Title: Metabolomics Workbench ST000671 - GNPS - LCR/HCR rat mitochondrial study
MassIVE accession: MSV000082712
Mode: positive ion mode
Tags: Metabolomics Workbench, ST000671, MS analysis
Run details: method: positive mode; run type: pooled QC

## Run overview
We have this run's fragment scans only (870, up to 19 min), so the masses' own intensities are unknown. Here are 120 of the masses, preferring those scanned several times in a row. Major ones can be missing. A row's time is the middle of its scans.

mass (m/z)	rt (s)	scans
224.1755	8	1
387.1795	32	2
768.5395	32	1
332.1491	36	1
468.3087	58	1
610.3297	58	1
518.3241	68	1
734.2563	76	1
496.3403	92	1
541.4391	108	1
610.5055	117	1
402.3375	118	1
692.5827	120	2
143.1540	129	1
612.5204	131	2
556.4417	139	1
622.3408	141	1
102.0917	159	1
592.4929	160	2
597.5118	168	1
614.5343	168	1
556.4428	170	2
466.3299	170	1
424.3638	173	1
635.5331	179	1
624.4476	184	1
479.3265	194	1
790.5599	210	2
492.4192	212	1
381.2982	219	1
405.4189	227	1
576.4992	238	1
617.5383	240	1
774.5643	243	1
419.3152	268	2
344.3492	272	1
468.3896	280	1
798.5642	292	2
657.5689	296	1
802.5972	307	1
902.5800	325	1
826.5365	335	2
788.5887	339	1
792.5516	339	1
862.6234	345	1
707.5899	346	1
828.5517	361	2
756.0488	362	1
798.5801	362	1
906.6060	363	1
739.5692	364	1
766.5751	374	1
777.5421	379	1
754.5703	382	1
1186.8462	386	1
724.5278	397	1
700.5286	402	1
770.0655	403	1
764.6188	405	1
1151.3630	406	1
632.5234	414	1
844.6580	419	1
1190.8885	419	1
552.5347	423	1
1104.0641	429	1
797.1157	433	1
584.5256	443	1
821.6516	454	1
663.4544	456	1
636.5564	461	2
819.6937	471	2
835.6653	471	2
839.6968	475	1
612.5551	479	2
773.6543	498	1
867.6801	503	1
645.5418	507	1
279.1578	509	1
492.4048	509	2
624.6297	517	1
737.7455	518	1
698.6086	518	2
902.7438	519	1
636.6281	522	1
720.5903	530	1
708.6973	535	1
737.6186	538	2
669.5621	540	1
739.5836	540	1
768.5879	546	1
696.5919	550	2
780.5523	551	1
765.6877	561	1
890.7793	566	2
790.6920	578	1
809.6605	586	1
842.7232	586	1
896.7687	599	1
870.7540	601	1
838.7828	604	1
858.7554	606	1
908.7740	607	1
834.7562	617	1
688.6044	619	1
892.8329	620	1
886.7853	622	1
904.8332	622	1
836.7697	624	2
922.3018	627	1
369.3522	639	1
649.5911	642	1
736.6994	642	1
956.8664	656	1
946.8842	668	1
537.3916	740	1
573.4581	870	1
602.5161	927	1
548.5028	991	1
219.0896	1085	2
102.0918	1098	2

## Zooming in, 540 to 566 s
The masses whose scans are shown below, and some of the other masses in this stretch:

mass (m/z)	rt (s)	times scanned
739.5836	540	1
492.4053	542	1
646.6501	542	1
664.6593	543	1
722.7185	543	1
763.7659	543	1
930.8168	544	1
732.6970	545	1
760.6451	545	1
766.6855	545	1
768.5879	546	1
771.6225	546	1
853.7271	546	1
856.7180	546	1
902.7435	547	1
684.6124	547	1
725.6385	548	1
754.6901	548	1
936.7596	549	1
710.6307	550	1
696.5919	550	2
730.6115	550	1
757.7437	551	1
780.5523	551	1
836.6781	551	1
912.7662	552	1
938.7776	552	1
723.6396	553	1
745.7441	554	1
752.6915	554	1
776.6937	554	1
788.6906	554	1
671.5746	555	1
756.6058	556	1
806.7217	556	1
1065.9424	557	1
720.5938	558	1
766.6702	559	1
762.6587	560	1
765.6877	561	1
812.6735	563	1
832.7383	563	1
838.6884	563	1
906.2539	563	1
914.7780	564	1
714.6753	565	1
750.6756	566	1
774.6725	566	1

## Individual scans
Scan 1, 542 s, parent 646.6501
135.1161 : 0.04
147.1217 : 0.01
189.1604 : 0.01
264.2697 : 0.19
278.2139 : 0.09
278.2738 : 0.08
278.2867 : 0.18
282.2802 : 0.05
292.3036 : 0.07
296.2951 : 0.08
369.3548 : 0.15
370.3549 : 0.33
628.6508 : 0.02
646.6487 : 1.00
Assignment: Tentative composition C43H84NO2+. This scan alone may not settle the call.

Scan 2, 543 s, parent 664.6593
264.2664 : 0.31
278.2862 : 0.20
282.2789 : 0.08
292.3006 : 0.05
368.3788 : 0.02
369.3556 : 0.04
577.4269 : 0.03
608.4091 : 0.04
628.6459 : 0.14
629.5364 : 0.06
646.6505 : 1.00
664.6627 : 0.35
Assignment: C43H86NO3+; most likely C43H85NO3 as [M+H]+. No structure assigned. This scan alone may not settle the call. (p = 0.90).
Peak assignments: m/z 664.6627 C43H86NO3+ (precursor); m/z 646.6505 C43H84NO2+ loss of H2O; m/z 292.3006 C20H38N+; m/z 282.2789 C18H36NO+; m/z 278.2862 C19H36N+

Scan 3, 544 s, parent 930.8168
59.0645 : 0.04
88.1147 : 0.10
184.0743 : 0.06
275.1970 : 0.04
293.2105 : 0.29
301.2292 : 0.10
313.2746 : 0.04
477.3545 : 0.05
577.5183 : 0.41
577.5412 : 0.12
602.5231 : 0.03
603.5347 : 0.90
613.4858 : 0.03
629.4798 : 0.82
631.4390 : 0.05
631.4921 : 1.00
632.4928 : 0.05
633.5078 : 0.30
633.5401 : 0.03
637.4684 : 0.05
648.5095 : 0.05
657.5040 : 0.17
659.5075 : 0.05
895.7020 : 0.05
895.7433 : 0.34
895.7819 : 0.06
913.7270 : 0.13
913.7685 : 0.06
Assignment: Tentative composition C58H108NO7+.
Peak assignments: m/z 895.7819 C58H103O6+ loss of H2O + NH3; m/z 633.5078 C39H69O6+; m/z 631.4921 C39H67O6+; m/z 603.5347 C39H71O4+; m/z 577.5183 C37H69O4+; m/z 477.3545 C36H45+; m/z 313.2746 C19H37O3+; m/z 293.2105 C18H29O3+

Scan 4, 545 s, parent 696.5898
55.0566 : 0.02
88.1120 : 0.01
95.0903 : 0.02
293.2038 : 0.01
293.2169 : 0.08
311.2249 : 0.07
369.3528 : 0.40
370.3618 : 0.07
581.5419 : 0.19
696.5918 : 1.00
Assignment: Tentative composition C45H78NO4+. (p = 0.62).
Peak assignments: m/z 696.5918 C45H78NO4+ (precursor); m/z 370.3618 C27H46+•; m/z 369.3528 C27H45+; m/z 311.2249 C21H29NO+•

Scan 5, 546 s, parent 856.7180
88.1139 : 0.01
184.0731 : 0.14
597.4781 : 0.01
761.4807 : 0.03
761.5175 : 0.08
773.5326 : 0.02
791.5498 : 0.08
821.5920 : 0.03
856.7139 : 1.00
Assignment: Lipid: PC O-42:2 (C50H98NO7P, [M+H]+).
Peak assignments: m/z 856.7139 C50H99NO7P+ (precursor); m/z 184.0731 C5H15NO4P+

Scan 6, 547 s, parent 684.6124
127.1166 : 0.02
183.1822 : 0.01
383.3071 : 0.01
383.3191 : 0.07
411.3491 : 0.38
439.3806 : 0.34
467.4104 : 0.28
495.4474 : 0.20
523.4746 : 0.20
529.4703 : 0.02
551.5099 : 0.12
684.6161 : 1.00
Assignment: Composition C41H82NO6+; not identified further. (p = 1.00).
Peak assignments: m/z 684.6161 C41H82NO6+ (precursor); m/z 551.5099 C38H65NO+•; m/z 523.4746 C33H63O4+ loss of C8H19NO2; m/z 467.4104 C29H55O4+; m/z 439.3806 C27H51O4+; m/z 411.3491 C25H47O4+

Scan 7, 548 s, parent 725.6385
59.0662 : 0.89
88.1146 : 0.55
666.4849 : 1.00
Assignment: Tentative composition C43H85N2O6+. This ion alone may not settle the call.

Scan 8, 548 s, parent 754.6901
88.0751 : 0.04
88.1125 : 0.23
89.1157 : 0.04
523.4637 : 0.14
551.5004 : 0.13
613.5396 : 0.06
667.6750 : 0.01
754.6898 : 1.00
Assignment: Composition C46H92NO6+; not identified further. (p = 0.98). Likely class: Glycerolipids.
Peak assignments: m/z 754.6898 C46H92NO6+ (precursor); m/z 613.5396 C37H73O6+ loss of C9H19N

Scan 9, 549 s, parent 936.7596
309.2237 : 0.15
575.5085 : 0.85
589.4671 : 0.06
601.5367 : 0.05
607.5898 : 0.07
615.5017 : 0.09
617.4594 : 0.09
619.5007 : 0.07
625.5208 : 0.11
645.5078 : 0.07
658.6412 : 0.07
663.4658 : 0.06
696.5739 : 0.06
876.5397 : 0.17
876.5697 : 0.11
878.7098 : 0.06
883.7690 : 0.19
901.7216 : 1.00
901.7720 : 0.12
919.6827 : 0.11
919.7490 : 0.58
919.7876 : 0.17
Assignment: Composition C57H103NNaO7+; not identified further. This ion alone may not settle the call.

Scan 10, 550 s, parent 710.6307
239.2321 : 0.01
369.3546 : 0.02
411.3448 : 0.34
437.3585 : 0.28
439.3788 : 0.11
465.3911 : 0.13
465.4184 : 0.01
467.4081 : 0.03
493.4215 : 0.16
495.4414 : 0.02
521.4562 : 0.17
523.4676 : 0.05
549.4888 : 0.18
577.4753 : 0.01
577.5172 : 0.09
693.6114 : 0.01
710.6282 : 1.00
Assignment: Level 3: TG 40:1 | C43H80O6 | [M+NH4]+.
Peak assignments: m/z 710.6282 C43H84NO6+ (precursor); m/z 577.5172 C37H69O4+ loss of C6H15NO2; m/z 549.4888 C35H65O4+ loss of C8H19NO2; m/z 521.4562 C33H61O4+ loss of C10H23NO2; m/z 495.4414 C31H59O4+; m/z 467.4081 C29H55O4+; m/z 439.3788 C27H51O4+; m/z 369.3546 C27H45+

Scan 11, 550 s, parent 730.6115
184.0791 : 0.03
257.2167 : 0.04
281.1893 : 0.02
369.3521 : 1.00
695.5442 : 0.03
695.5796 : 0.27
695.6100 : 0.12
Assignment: Likely the lipid CE 22:6;O (C49H76O3, [M+NH4]+). (p = 0.73).
Peak assignments: m/z 695.5796 C49H75O2+ loss of H2O + NH3; m/z 369.3521 C27H45+

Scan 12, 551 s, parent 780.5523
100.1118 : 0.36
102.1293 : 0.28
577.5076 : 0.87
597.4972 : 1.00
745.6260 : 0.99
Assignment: Tentative composition C44H79NO8P+. This scan alone may not settle the call.

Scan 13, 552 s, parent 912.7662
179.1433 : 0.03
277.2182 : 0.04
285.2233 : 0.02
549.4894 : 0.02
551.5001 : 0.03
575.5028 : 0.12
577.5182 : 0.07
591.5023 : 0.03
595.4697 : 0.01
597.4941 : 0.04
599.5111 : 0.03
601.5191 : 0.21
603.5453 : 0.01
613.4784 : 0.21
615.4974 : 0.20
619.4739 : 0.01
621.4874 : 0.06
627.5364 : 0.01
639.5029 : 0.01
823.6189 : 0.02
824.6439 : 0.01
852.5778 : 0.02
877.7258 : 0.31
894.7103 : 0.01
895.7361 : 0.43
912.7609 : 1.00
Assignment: Tentative composition C57H102NO7+.
Peak assignments: m/z 912.7609 C57H102NO7+ (precursor); m/z 895.7361 C57H99O7+ loss of NH3; m/z 877.7258 C57H97O6+ loss of H2O + NH3; m/z 615.4974 C39H67O5+; m/z 601.5191 C39H69O4+; m/z 577.5182 C37H69O4+; m/z 575.5028 C37H67O4+; m/z 285.2233 C20H29O+; m/z 277.2182 C18H29O2+; m/z 179.1433 C12H19O+

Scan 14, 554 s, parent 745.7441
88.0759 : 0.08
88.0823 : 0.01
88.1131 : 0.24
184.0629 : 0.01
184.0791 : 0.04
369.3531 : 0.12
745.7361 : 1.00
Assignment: By mass alone: 88.1131 C5H14N+, 88.0759 C4H10NO+. No confident formula. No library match.

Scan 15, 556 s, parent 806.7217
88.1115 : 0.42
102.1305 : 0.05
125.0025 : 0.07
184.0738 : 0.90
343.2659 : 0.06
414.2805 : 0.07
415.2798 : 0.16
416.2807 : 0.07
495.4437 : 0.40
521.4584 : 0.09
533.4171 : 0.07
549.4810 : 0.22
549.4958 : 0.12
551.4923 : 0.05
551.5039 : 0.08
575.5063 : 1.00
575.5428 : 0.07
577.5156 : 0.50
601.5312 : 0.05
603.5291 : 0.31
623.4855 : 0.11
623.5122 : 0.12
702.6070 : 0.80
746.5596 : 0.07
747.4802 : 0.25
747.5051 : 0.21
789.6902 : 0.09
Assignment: Level 4: C50H96NO6+.
Peak assignments: m/z 623.5122 C37H69NO6+•; m/z 575.5428 C38H71O3+; m/z 575.5063 C37H67O4+; m/z 551.5039 C35H67O4+; m/z 521.4584 C33H61O4+; m/z 495.4437 C31H59O4+; m/z 343.2659 C23H35O2+; m/z 88.1115 C5H14N+

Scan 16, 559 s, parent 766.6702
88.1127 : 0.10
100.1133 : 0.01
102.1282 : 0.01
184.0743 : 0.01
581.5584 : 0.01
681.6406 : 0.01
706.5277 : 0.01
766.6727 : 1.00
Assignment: By mass alone: 102.1282 C6H16N+, 88.1127 C5H14N+. No confident formula. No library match.

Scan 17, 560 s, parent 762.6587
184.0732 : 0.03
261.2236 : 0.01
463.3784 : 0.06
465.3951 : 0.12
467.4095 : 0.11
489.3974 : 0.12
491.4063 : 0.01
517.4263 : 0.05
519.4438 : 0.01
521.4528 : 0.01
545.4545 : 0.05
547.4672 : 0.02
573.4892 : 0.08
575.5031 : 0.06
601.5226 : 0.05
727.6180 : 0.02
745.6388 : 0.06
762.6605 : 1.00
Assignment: Level 3: TG 44:3 | C47H84O6 | [M+NH4]+.
Peak assignments: m/z 762.6605 C47H88NO6+ (precursor); m/z 745.6388 C47H85O6+ loss of NH3; m/z 601.5226 C39H69O4+ loss of C8H19NO2; m/z 575.5031 C37H67O4+ loss of C10H21NO2; m/z 573.4892 C37H65O4+ loss of C10H23NO2; m/z 545.4545 C35H61O4+; m/z 519.4438 C33H59O4+; m/z 517.4263 C33H57O4+; m/z 489.3974 C31H53O4+; m/z 467.4095 C29H55O4+; m/z 465.3951 C29H53O4+; m/z 463.3784 C29H51O4+

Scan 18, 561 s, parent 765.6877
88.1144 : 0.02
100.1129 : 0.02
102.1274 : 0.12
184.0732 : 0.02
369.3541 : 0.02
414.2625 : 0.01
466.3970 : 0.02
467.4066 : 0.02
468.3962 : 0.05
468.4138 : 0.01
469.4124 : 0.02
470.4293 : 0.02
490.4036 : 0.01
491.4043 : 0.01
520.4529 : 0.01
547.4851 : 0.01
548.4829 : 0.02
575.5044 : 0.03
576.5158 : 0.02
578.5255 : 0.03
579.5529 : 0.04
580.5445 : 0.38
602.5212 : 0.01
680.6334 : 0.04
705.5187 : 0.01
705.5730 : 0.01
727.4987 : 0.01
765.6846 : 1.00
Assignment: By mass alone: 102.1274 C6H16N+, 100.1129 C6H14N+. No confident formula. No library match.

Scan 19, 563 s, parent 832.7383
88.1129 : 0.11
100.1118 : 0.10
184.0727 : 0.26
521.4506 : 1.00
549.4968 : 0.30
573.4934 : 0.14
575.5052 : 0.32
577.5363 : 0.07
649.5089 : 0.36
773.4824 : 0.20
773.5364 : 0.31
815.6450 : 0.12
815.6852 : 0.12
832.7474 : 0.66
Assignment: Composition C52H98NO6+; not identified further. This scan alone may not settle the call.

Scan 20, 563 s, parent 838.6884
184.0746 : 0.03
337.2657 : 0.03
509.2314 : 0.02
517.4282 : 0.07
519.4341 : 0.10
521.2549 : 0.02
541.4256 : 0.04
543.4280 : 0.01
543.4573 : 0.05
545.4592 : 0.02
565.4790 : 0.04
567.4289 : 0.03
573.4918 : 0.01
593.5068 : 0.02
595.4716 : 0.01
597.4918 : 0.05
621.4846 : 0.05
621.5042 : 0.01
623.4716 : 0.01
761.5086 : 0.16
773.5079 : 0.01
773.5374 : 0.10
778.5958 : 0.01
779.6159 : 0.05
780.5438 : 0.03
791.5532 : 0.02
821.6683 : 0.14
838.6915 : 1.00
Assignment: Level 3: TG 50:7 | C53H88O6 | [M+NH4]+. Only the total of carbons and double bonds is known.
Peak assignments: m/z 838.6915 C53H92NO6+ (precursor); m/z 821.6683 C53H89O6+ loss of NH3; m/z 779.6159 C50H83O6+ loss of C3H9N; m/z 623.4716 C40H63O5+; m/z 597.4918 C39H65O4+; m/z 595.4716 C39H63O4+; m/z 567.4289 C36H57NO4+•; m/z 545.4592 C35H61O4+; m/z 541.4256 C35H57O4+; m/z 517.4282 C33H57O4+

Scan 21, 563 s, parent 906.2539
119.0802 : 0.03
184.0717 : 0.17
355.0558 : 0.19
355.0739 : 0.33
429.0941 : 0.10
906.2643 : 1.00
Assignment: Likely siloxane background ion. This scan alone may not settle the call. (p = 0.93)

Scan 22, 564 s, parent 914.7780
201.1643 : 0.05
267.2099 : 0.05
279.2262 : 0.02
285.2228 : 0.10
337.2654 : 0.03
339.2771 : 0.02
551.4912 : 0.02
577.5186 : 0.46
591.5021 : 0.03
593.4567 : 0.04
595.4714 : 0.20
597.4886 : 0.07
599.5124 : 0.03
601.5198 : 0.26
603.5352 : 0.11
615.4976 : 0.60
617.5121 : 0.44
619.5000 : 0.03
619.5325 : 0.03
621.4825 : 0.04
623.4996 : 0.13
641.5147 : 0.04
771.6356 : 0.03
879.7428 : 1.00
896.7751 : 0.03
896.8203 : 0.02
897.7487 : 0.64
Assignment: Tentative composition C57H104NO7+.
Peak assignments: m/z 879.7428 C57H99O6+ loss of H2O + NH3; m/z 641.5147 C41H69O5+; m/z 617.5121 C39H69O5+; m/z 615.4976 C39H67O5+; m/z 603.5352 C39H71O4+; m/z 601.5198 C39H69O4+; m/z 597.4886 C39H65O4+; m/z 577.5186 C37H69O4+; m/z 285.2228 C20H29O+; m/z 267.2099 C20H27+; m/z 201.1643 C15H21+

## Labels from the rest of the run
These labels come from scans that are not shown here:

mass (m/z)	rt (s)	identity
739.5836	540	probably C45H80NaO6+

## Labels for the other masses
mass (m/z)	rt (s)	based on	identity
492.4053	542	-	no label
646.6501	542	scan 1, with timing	probably [M+H-H2O]+ of the molecule that gives 664.6593 (C43H85NO3)
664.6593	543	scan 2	probably C43H85NO3 [M+H]+
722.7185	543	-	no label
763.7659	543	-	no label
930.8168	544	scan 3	tentatively C58H108NO7+
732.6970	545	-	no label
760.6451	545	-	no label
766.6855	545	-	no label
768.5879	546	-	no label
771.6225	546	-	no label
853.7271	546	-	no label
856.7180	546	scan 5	PC O-42:2, C50H98NO7P [M+H]+
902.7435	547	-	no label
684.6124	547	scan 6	C41H82NO6+
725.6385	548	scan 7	tentatively C43H85N2O6+
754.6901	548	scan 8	C46H92NO6+
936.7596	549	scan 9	probably C57H103NNaO7+
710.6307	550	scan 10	TG 40:1, C43H80O6 [M+NH4]+
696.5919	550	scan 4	tentatively C45H78NO4+
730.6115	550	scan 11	likely CE 22:6;O, C49H76O3 [M+NH4]+
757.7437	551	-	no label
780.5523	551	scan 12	tentatively C44H79NO8P+
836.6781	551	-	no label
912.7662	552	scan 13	tentatively C57H102NO7+
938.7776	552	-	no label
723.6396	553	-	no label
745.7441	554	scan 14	no label
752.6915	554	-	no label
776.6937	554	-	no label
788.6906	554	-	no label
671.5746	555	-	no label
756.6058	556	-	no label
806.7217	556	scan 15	C50H96NO6+
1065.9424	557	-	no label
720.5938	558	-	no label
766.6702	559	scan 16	no label
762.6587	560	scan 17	TG 44:3, C47H84O6 [M+NH4]+
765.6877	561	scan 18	no label
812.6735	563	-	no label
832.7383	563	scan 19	probably C52H98NO6+
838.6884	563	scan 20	TG 50:7, C53H88O6 [M+NH4]+
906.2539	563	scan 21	probably a siloxane background ion
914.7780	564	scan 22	tentatively C57H104NO7+
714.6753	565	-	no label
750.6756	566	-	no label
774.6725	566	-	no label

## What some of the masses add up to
- At 543 s, 2 masses probably come from one molecule, C43H85NO3: 664.6593 [M+H]+ and 646.6501 [M+H-H2O]+.